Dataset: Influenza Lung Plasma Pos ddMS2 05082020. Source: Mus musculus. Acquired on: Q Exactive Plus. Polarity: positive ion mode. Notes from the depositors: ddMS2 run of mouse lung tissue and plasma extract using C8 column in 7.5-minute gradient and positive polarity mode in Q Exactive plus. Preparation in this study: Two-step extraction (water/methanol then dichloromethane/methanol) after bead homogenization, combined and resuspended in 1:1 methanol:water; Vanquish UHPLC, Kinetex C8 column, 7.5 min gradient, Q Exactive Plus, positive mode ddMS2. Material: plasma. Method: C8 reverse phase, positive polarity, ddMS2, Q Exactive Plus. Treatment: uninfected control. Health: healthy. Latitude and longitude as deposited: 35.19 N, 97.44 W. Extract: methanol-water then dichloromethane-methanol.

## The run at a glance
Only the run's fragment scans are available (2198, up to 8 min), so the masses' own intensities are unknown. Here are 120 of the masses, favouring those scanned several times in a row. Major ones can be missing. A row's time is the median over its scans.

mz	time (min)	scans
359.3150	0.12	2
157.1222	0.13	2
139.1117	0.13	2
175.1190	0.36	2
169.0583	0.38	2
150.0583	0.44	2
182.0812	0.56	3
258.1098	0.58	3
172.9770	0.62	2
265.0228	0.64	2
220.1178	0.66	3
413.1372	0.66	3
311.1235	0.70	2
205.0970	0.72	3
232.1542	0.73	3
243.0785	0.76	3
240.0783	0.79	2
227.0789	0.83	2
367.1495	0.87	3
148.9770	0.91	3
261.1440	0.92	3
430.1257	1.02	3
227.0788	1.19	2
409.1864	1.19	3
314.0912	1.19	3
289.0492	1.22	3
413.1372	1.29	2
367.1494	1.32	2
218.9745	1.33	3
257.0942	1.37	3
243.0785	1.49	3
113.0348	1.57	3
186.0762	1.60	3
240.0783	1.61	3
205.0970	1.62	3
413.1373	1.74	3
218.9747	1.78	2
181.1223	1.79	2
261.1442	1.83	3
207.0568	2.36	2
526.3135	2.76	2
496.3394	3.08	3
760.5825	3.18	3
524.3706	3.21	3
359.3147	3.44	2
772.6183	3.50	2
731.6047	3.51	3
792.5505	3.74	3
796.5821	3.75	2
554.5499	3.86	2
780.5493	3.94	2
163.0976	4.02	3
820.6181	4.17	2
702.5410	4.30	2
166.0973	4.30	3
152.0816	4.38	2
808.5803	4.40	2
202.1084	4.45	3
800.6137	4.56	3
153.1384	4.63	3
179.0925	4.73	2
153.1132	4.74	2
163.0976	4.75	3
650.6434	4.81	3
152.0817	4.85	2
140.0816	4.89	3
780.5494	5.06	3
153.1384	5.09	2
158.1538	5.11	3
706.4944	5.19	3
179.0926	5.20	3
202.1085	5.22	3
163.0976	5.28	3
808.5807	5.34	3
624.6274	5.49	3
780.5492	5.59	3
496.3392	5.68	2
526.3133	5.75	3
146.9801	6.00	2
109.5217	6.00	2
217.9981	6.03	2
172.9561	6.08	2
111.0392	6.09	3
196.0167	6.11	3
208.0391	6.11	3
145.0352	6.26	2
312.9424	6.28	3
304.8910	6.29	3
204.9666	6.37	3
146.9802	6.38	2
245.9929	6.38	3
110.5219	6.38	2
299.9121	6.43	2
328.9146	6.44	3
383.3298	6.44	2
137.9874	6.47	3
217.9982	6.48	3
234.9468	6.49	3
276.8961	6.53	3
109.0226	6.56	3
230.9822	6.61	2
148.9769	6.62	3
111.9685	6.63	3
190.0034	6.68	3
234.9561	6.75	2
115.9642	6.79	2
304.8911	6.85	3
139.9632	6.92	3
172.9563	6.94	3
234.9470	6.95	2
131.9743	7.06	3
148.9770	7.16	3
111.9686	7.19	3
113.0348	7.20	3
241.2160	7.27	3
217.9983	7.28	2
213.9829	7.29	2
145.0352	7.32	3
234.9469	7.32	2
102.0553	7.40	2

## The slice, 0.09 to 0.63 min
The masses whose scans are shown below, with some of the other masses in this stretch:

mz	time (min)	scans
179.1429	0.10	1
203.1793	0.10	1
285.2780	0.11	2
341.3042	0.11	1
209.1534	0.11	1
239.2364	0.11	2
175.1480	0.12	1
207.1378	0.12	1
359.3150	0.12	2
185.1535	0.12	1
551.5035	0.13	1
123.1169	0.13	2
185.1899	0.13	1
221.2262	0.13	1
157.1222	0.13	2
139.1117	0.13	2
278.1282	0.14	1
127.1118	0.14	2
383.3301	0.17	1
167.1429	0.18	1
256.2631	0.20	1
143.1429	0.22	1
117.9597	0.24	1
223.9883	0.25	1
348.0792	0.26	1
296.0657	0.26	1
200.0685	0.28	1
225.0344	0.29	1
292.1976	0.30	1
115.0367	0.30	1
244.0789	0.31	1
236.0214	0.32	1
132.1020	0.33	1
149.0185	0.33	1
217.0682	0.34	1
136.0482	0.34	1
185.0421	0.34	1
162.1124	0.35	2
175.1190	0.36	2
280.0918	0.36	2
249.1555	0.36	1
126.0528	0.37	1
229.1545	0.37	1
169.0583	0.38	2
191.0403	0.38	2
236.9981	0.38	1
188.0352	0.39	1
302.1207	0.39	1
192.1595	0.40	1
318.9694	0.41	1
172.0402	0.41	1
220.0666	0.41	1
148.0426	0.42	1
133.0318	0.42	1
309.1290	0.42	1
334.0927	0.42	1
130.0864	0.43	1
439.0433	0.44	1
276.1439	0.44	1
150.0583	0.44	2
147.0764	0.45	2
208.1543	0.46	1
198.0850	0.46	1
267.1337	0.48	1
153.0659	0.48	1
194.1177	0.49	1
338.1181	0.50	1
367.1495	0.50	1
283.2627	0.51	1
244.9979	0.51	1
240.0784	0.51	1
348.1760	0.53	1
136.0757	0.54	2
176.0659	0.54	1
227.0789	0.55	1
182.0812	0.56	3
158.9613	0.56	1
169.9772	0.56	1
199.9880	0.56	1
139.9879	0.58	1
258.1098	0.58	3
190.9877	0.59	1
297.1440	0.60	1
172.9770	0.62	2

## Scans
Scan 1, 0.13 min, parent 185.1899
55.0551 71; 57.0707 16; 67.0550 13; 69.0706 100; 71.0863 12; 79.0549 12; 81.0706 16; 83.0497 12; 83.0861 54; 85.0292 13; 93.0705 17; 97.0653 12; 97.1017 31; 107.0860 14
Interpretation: Likely formula C12H24O ([M+H]+, ion C12H25O+). Estimated probability 0.94.
Peaks: 97.1017 C7H13+; 83.0861 C6H11+; 81.0706 C6H9+; 71.0863 C5H11+; 69.0706 C5H9+; 67.0550 C5H7+; 57.0707 C4H9+; 55.0551 C4H7+

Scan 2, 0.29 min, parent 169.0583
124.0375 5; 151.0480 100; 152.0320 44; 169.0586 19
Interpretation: Best structure, with high confidence: Glutamine, NC(=O)CCC(N)C(=O)O (C5H10N2O3, [M+Na]+). Estimated probability 0.94. Likely class: Carboxylic acids and derivatives.
Chance of each structure for C5H10N2O3 [M+Na]+: 94% Glutamine, NC(=O)CCC(N)C(=O)O; 6% something else
Peaks: 169.0586 precursor; 152.0320 C5H7NNaO3+; 151.0480 C5H8N2NaO2+; 124.0375 C4H7NNaO2+

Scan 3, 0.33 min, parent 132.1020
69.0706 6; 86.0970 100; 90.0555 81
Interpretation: Tentatively Leucine, CC(C)CC(N)C(=O)O or a related isomer (C6H13NO2, [M+H]+). Estimated probability 0.55. Likely class: Carboxylic acids and derivatives.
Peaks: 90.0555 C3H8NO2+; 86.0970 C5H12N+; 69.0706 C5H9+

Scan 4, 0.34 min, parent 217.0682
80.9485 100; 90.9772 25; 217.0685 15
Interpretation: Reads as inorganic or metal-containing ion. A better scan would help confirm this. Estimated probability 0.78.

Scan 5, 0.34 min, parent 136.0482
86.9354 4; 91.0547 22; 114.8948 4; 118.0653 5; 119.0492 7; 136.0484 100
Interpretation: No formula scored well. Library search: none.

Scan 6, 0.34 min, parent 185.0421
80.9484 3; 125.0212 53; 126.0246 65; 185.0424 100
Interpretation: Ion formula probably C6H10NaO5+. This ion alone may not settle the call.

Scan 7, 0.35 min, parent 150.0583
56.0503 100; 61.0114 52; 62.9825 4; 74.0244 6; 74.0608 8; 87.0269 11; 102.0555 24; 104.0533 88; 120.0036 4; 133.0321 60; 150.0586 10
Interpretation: [M+H]+, C5H11NO2S, CSCCC(N)C(=O)O, Methionine [level 2]. (Carboxylic acids and derivatives).
Peaks: 150.0586 precursor; 133.0321 C5H9O2S+; 104.0533 C4H10NS+; 102.0555 C4H8NO2+; 87.0269 C4H7S+; 74.0608 C3H8NO+; 74.0244 C2H4NO2+; 61.0114 C2H5S+; 56.0503 C3H6N+

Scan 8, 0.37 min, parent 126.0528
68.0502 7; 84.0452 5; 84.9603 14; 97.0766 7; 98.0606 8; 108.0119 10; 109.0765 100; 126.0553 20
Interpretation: Ion formula probably C6H8NO2+. Much of the strong signal is not assigned to this ion.

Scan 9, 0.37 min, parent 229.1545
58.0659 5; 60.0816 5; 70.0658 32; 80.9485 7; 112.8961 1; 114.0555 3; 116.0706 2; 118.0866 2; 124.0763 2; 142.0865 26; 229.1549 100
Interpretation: [M]+ of C11H21N2O3; best candidate, uncertain: Tmap, CC(C(=O)N1CCCC1C(=O)[O-])[N+](C)(C)C. Estimated probability 0.68. Likely class: Carboxylic acids and derivatives.
Chance of each structure for C11H20N2O3 [M]+: 68% Tmap, CC(C(=O)N1CCCC1C(=O)[O-])[N+](C)(C)C; 32% something else
Peaks: 229.1549 precursor; 142.0865 C7H12NO2+; 124.0763 C7H10NO+; 118.0866 C5H12NO2+; 116.0706 C5H10NO2+; 114.0555 C5H8NO2+; 70.0658 C4H8N+; 60.0816 C3H10N+; 58.0659 C3H8N+

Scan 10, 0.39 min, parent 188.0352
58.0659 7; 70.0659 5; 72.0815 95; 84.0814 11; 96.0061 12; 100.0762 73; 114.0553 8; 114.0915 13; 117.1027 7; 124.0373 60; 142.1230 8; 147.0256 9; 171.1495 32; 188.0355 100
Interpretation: Likely Methionine sulfoxide, C[S+]([O-])CCC(N)C(=O)O (C5H11NO3S, [M+Na]+). Estimated probability 0.84.
Chance of each structure for C5H11NO3S [M+Na]+: 84% Methionine sulfoxide, C[S+]([O-])CCC(N)C(=O)O; 16% something else
Peaks: 188.0355 precursor; 124.0373 C4H7NNaO2+; 114.0553 C5H8NO2+; 100.0762 C5H10NO+; 96.0061 C2H3NNaO2+; 84.0814 C5H10N+; 72.0815 C4H10N+; 70.0659 C4H8N+; 58.0659 C3H8N+

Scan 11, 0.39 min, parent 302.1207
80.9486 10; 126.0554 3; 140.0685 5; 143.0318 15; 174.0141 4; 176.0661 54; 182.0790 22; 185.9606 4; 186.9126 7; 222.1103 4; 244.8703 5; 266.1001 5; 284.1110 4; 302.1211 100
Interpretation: Likely formula C11H21NO7 ([M+Na]+, ion C11H21NNaO7+).

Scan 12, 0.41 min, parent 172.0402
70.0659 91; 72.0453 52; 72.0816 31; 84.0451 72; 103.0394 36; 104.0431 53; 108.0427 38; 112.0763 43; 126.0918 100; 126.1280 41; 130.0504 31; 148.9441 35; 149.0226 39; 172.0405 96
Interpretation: Elutes with scan 7, and the two masses fit one molecule, C5H11NO2S, as [M+H]+ there and [M+Na]+ here. The ion is then C5H11NNaO2S+.

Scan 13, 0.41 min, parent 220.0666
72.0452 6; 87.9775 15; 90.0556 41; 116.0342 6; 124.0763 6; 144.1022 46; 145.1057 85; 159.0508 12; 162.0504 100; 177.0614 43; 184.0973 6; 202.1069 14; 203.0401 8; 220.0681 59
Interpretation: Precursor loses HNCO to 177.0614. Fragments with one fitting formula: 72.0452 C3H6NO+. No formula scored well. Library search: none.

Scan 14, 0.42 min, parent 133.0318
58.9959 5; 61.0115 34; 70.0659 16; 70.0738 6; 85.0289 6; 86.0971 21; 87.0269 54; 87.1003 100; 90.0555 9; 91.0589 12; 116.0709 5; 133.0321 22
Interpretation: Comes out with scan 7, and the two masses fit one molecule, C5H11NO2S, as [M+H]+ there and [M+H-NH3]+ here. Without that clue: Precursor loses CH2O2 to 87.0269. Fragments with one fitting formula: 85.0289 C4H5O2+. No formula scored well. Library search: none.

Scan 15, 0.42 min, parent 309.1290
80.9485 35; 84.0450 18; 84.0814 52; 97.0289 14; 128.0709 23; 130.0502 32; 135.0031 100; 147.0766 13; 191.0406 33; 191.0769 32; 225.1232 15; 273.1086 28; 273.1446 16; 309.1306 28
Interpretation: Likely formula C11H20N2O8 ([M+H]+, ion C11H21N2O8+).

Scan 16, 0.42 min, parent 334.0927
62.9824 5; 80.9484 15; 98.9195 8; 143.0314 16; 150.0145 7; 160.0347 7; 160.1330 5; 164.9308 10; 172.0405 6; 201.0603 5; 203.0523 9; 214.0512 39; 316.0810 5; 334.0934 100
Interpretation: Precursor loses C6H10O5 to 172.0405. No formula scored well. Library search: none.

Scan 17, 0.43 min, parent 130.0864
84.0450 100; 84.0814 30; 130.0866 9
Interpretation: [M+H]+ of C6H11NO2; best candidate, uncertain: Pipecolic acid, O=C(O)C1CCCCN1. Estimated probability 0.69. Likely class: Carboxylic acids and derivatives.
Chance of each structure for C6H11NO2 [M+H]+: 69% Pipecolic acid, O=C(O)C1CCCCN1; 31% something else
Peaks: 130.0866 precursor; 84.0814 C5H10N+; 84.0450 C4H6NO+

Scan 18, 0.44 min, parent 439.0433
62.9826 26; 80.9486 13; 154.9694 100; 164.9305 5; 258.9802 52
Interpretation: Reads as inorganic or metal-containing ion. Estimated probability 0.80.

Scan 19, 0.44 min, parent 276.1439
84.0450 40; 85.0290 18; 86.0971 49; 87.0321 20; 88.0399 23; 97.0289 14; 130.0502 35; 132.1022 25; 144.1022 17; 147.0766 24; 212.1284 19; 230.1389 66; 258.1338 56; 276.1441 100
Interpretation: Ion formula probably C12H22NO6+. Estimated probability 0.80.
Peaks: 276.1441 precursor; 258.1338 C12H20NO5+; 230.1389 C11H20NO4+; 212.1284 C11H18NO3+; 144.1022 C7H14NO2+; 132.1022 C6H14NO2+; 130.0502 C5H8NO3+; 97.0289 C5H5O2+; 88.0399 C3H6NO2+; 86.0971 C5H12N+; 85.0290 C4H5O2+; 84.0450 C4H6NO+

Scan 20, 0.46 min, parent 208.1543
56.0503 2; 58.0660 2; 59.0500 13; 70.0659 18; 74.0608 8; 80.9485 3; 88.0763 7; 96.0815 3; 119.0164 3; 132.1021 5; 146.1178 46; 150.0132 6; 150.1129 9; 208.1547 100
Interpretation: Composition C9H22NO4+; not identified further. Estimated probability 1.00.
Chance of each structure for C9H22NO4 [M]+: 19% tris(2-hydroxyethyl)-(2-hydroxypropyl)azanium, CC(O)C[N+](CCO)(CCO)CCO; 81% something else
Peaks: 208.1547 precursor; 150.1129 C6H16NO3+; 146.1178 C7H16NO2+; 132.1021 C6H14NO2+; 96.0815 C6H10N+; 88.0763 C4H10NO+; 74.0608 C3H8NO+; 70.0659 C4H8N+; 59.0500 C3H7O+; 58.0660 C3H8N+; 56.0503 C3H6N+

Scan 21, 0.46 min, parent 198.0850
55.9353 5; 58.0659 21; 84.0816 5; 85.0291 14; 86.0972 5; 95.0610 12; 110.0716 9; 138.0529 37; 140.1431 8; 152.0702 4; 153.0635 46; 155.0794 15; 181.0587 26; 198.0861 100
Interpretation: Likely Citrulline, NC(=O)NCCCC(N)C(=O)O (C6H13N3O3, [M+Na]+). Estimated probability 0.81. Likely class: Carboxylic acids and derivatives.
Chance of each structure for C6H13N3O3 [M+Na]+: 81% Citrulline, NC(=O)NCCCC(N)C(=O)O; 19% something else
Peaks: 198.0861 precursor; 181.0587 C6H10N2NaO3+; 155.0794 C5H12N2NaO2+; 153.0635 C5H10N2NaO2+; 138.0529 C5H9NNaO2+; 110.0716 C5H8N3+; 95.0610 C5H7N2+; 86.0972 C5H12N+; 85.0291 C4H5O2+; 84.0816 C5H10N+; 58.0659 C3H8N+

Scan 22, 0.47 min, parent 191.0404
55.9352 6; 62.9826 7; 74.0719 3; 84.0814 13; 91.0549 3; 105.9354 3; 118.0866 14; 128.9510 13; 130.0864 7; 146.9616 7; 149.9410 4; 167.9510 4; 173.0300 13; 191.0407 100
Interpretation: Elutes with scan 2, and together they fit one molecule, C5H10N2O3, as [M+Na]+ there and [M+2Na-H]+ here. Going by this scan only: Precursor loses H2O to 173.0300. No formula scored well. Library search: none.

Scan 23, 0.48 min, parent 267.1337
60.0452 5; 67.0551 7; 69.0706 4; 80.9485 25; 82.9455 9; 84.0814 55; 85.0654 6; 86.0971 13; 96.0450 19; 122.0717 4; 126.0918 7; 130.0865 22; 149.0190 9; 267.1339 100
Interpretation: Composition C13H19N2O4+; not identified further. Estimated probability 0.96. Likely class: Carboxylic acids and derivatives.
Chance of each structure for C13H18N2O4 [M+H]+: 12% CC(=O)NC(CCCCn1ccc(=O)cc1)C(=O)O (in silico); 3% CC(=O)NC(CCCC[n+]1cccc(O)c1)C(=O)[O-] (in silico); 85% something else
Peaks: 267.1339 precursor; 130.0865 C6H12NO2+; 126.0918 C7H12NO+; 96.0450 C5H6NO+; 86.0971 C5H12N+; 85.0654 C5H9O+; 84.0814 C5H10N+; 69.0706 C5H9+; 67.0551 C5H7+; 60.0452 C2H6NO+

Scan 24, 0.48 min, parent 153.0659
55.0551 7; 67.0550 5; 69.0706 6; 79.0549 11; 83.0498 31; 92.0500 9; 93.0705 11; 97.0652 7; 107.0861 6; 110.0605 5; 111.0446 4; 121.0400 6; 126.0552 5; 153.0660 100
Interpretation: Likely formula C7H8N2O2 ([M+H]+, ion C7H9N2O2+). Estimated probability 0.83.
Peaks: 153.0660 precursor; 126.0552 C6H8NO2+; 121.0400 C6H5N2O+; 111.0446 C6H7O2+; 110.0605 C6H8NO+; 97.0652 C6H9O+; 92.0500 C6H6N+; 83.0498 C5H7O+; 79.0549 C6H7+; 69.0706 C5H9+; 67.0550 C5H7+; 55.0551 C4H7+

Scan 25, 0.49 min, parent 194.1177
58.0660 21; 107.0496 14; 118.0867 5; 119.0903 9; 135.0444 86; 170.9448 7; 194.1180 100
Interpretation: Likely formula C11H16NO2 ([M]+, ion C11H16NO2+). Estimated probability 0.85.
Chance of each structure for C11H16NO2 [M]+: 57% (4-carboxyphenyl)methyl-trimethylazanium, C[N+](C)(C)Cc1ccc(C(=O)O)cc1; 6% (3-carboxyphenyl)methyl-trimethylazanium, C[N+](C)(C)Cc1cccc(C(=O)O)c1; 37% something else
Peaks: 194.1180 precursor; 135.0444 C8H7O2+; 118.0867 C5H12NO2+; 107.0496 C7H7O+; 58.0660 C3H8N+

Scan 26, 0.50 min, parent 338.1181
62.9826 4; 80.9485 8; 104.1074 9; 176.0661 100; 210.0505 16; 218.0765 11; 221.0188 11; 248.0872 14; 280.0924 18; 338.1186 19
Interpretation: Precursor loses C6H10O5 to 176.0661. Fragments with one fitting formula: 104.1074 C5H14NO+. No formula scored well. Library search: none.

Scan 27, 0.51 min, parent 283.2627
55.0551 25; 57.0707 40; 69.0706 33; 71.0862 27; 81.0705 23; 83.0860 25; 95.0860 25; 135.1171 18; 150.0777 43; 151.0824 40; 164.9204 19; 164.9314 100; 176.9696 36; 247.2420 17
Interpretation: Precursor loses 2 H2O to 247.2420. Fragments with one fitting formula: 95.0860 C7H11+, 83.0860 C6H11+, 81.0705 C6H9+, 71.0862 C5H11+, 69.0706 C5H9+, 57.0707 C4H9+, 55.0551 C4H7+. No formula scored well. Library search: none.

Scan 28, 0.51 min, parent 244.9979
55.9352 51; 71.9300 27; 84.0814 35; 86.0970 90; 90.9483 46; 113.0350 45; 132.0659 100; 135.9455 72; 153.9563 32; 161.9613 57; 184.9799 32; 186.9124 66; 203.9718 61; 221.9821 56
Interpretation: Reads as inorganic or metal-containing ion. Estimated probability 0.80.

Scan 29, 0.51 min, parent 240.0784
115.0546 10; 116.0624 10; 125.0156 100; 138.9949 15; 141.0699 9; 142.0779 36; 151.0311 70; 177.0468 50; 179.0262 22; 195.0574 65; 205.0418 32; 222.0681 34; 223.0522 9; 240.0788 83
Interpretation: Likely Hydroxynorketamine, NC1(c2ccccc2Cl)CCCC(O)C1=O (C12H14ClNO2, [M+H]+). Estimated probability 0.72. Likely class: Benzene and substituted derivatives.
Chance of each structure for C12H14ClNO2 [M+H]+: 72% Hydroxynorketamine, NC1(c2ccccc2Cl)CCCC(O)C1=O; 5% 2-amino-2-(2-chlorophenyl)-5-hydroxycyclohexan-1-one, NC1(c2ccccc2Cl)CCC(O)CC1=O; 23% something else
Peaks: 240.0788 precursor; 223.0522 C12H12ClO2+; 222.0681 C12H13ClNO+; 205.0418 C12H10ClO+; 195.0574 C11H12ClO+; 179.0262 C10H8ClO+; 177.0468 C11H10Cl+; 151.0311 C9H8Cl+; 142.0779 C11H10+•; 141.0699 C11H9+; 138.9949 C7H4ClO+; 125.0156 C7H6Cl+ chlorobenzyl; 116.0624 C9H8+•; 115.0546 C9H7+

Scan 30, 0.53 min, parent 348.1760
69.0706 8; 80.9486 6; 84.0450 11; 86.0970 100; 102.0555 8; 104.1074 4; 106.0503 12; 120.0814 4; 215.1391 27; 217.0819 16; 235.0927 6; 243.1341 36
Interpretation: Tentatively Ile-Glu-Ser, CCC(C)C(N)C(=O)NC(CCC(=O)O)C(=O)NC(CO)C(=O)O or a related isomer (C14H25N3O7, [M+H]+). Estimated probability 0.57. Likely class: Polypeptides.
Peaks: 243.1341 C11H19N2O4+; 235.0927 C8H15N2O6+; 217.0819 C8H13N2O5+; 215.1391 C10H19N2O3+; 120.0814 C8H10N+; 106.0503 C3H8NO3+; 104.1074 C5H14NO+; 102.0555 C4H8NO2+; 86.0970 C5H12N+; 84.0450 C4H6NO+; 69.0706 C5H9+

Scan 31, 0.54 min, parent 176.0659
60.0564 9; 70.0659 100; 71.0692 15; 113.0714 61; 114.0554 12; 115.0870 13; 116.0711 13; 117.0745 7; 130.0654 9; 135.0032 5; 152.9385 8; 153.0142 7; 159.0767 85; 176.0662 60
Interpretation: Fragments with one fitting formula: 113.0714 C5H9N2O+. No formula scored well. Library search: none.

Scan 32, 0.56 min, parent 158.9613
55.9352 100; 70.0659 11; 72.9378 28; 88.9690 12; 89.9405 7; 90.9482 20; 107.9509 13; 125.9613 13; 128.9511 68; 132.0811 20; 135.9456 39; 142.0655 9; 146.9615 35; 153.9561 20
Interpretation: Reads as salt cluster ion. Estimated probability 0.80.

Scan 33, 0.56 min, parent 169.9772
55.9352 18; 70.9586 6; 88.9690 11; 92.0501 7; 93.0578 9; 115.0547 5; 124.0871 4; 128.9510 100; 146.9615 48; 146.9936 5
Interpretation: Reads as inorganic or metal-containing ion. Estimated probability 0.80.

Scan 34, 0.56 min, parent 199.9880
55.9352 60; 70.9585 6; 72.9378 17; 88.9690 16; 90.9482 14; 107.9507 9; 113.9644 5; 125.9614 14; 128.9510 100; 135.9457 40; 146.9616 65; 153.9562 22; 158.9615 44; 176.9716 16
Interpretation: Reads as inorganic or metal-containing ion. Estimated probability 0.80.

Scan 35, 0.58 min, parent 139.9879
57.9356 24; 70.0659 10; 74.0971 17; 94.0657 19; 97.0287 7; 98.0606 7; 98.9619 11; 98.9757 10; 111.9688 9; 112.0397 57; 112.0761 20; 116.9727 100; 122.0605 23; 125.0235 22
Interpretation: Reads as inorganic or metal-containing ion. A better scan would help confirm this. Estimated probability 0.78.

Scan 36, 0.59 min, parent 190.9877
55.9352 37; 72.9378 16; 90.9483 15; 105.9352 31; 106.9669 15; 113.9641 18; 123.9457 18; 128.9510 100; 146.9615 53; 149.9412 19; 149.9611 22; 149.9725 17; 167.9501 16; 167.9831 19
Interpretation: Reads as inorganic or metal-containing ion. Estimated probability 0.80.

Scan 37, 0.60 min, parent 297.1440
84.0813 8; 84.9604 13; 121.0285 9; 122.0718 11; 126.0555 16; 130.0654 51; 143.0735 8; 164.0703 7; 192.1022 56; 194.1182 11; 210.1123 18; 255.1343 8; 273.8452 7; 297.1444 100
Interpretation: Likely formula C14H20N2O5 ([M+H]+, ion C14H21N2O5+). Estimated probability 0.90. Likely class: Carboxylic acids and derivatives. A better scan would help confirm this.
Chance of each structure for C14H20N2O5 [M+H]+: 7% CC(=O)NC(CCCCn1cc(O)c(=O)cc1C)C(=O)O (in silico); 5% CC(=O)NC(CCCCn1ccc(=O)c(O)c1C)C(=O)O (in silico); 4% CC(=O)NC(CCCCNCC(=O)c1ccco1)C(=O)O (in silico); 84% something else
Peaks: 297.1444 precursor; 255.1343 C12H19N2O4+; 194.1182 C11H16NO2+; 192.1022 C11H14NO2+; 143.0735 C10H9N+•; 130.0654 C9H8N+; 126.0555 C6H8NO2+; 121.0285 C7H5O2+; 84.0813 C5H10N+

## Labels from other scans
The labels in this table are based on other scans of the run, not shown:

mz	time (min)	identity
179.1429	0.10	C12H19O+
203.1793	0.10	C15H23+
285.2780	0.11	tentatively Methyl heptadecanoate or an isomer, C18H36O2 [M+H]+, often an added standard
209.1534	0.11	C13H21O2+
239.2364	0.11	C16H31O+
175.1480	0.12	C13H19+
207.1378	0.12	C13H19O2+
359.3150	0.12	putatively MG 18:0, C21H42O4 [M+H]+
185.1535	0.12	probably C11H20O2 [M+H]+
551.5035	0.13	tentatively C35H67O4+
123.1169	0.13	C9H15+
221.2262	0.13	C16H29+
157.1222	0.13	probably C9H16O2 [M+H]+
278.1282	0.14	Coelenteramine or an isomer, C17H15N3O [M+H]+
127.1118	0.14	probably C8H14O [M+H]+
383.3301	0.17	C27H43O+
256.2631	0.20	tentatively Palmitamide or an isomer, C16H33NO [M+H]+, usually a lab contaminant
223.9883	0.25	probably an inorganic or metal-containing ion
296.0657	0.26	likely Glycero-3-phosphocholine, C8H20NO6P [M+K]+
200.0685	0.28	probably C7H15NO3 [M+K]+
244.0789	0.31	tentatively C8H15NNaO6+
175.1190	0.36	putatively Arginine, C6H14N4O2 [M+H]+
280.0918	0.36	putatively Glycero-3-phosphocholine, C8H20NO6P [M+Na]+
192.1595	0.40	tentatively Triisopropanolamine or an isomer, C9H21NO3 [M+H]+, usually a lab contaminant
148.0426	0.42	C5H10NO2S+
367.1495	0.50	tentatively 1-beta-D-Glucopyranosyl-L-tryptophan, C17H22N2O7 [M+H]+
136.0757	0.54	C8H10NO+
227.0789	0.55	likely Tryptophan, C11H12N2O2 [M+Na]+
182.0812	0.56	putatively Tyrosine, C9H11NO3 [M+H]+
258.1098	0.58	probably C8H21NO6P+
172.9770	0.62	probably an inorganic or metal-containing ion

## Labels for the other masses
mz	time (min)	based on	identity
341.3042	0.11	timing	probably [M+H-H2O]+ of the molecule that gives 359.3150 (putatively MG 18:0)
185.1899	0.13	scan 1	probably C12H24O [M+H]+
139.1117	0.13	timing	probably [M+H-H2O]+ of the molecule that gives 157.1222 (C9H16O2)
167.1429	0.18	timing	probably [M+H-H2O]+ of the molecule that gives 185.1535 (C11H20O2)
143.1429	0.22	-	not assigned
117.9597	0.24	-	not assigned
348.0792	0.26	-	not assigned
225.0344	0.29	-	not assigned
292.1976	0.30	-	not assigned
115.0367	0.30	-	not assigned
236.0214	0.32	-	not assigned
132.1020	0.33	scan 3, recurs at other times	tentatively Leucine or an isomer, C6H13NO2 [M+H]+ (perhaps background, or a peak's tail)
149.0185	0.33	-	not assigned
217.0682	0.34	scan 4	probably an inorganic or metal-containing ion
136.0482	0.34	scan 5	not assigned
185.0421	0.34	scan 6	tentatively C6H10NaO5+
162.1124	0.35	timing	probably [M+H]+ of the molecule that gives 200.0685 (C7H15NO3)
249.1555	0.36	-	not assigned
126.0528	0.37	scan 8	tentatively C6H8NO2+ (the spectrum may be mixed)
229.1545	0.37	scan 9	tentatively Tmap, C11H21N2O3 [M]+
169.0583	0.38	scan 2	Glutamine, C5H10N2O3 [M+Na]+
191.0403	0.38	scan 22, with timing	probably [M+2Na-H]+ of the molecule that gives 169.0583 (Glutamine)
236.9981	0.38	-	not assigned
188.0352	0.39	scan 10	likely Methionine sulfoxide, C5H11NO3S [M+Na]+
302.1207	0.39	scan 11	probably C11H21NO7 [M+Na]+
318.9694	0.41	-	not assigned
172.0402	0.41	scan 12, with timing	probably [M+Na]+ of the molecule that gives 150.0583 (putatively Methionine)
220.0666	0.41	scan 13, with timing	probably [M+2Na-H]+ of the molecule that gives 198.0850 (likely Citrulline)
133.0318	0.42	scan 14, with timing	probably [M+H-NH3]+ of the molecule that gives 150.0583 (putatively Methionine)
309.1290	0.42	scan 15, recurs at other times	probably C11H20N2O8 [M+H]+ (perhaps background, or a peak's tail)
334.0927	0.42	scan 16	not assigned
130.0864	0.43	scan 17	tentatively Pipecolic acid, C6H11NO2 [M+H]+
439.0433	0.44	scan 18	probably an inorganic or metal-containing ion
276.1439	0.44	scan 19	tentatively C12H22NO6+
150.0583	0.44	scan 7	putatively Methionine, C5H11NO2S [M+H]+
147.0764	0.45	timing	probably [M+H]+ of the molecule that gives 169.0583 (Glutamine)
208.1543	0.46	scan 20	C9H22NO4+
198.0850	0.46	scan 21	likely Citrulline, C6H13N3O3 [M+Na]+
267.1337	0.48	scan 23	C13H19N2O4+
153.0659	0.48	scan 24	probably C7H8N2O2 [M+H]+
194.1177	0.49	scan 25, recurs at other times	probably C11H16NO2 [M]+ (perhaps background, or a peak's tail)
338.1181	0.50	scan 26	not assigned
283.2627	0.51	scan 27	not assigned
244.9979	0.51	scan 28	probably an inorganic or metal-containing ion
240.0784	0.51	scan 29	likely Hydroxynorketamine, C12H14ClNO2 [M+H]+
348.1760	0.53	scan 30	tentatively Ile-Glu-Ser or an isomer, C14H25N3O7 [M+H]+
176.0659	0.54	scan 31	not assigned
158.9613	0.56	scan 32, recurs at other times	probably a salt cluster ion (perhaps background, or a peak's tail)
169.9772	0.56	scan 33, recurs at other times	probably an inorganic or metal-containing ion (perhaps background, or a peak's tail)
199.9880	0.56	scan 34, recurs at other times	probably an inorganic or metal-containing ion (perhaps background, or a peak's tail)
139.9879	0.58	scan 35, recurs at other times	probably an inorganic or metal-containing ion (perhaps background, or a peak's tail)
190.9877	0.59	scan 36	probably an inorganic or metal-containing ion
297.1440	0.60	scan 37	probably C14H20N2O5 [M+H]+

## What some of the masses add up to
- At 0.12 min, 2 masses probably come from one molecule, putatively MG 18:0 (C21H42O4): 359.3150 [M+H]+ and 341.3042 [M+H-H2O]+.
- At 0.12 min, 2 masses probably come from one molecule, C11H20O2: 185.1535 [M+H]+ and 167.1429 [M+H-H2O]+.
- At 0.13 min, 2 masses probably come from one molecule, C9H16O2: 157.1222 [M+H]+ and 139.1117 [M+H-H2O]+.
- At 0.28 min, 2 masses probably come from one molecule, C7H15NO3: 200.0685 [M+K]+ and 162.1124 [M+H]+.
- At 0.38 min, 3 masses probably come from one molecule, Glutamine (C5H10N2O3): 169.0583 [M+Na]+, 147.0764 [M+H]+ and 191.0403 [M+2Na-H]+.
- At 0.44 min, 3 masses probably come from one molecule, putatively Methionine (C5H11NO2S): 150.0583 [M+H]+, 172.0402 [M+Na]+ and 133.0318 [M+H-NH3]+.
- At 0.46 min, 2 masses probably come from one molecule, likely Citrulline (C6H13N3O3): 198.0850 [M+Na]+ and 220.0666 [M+2Na-H]+.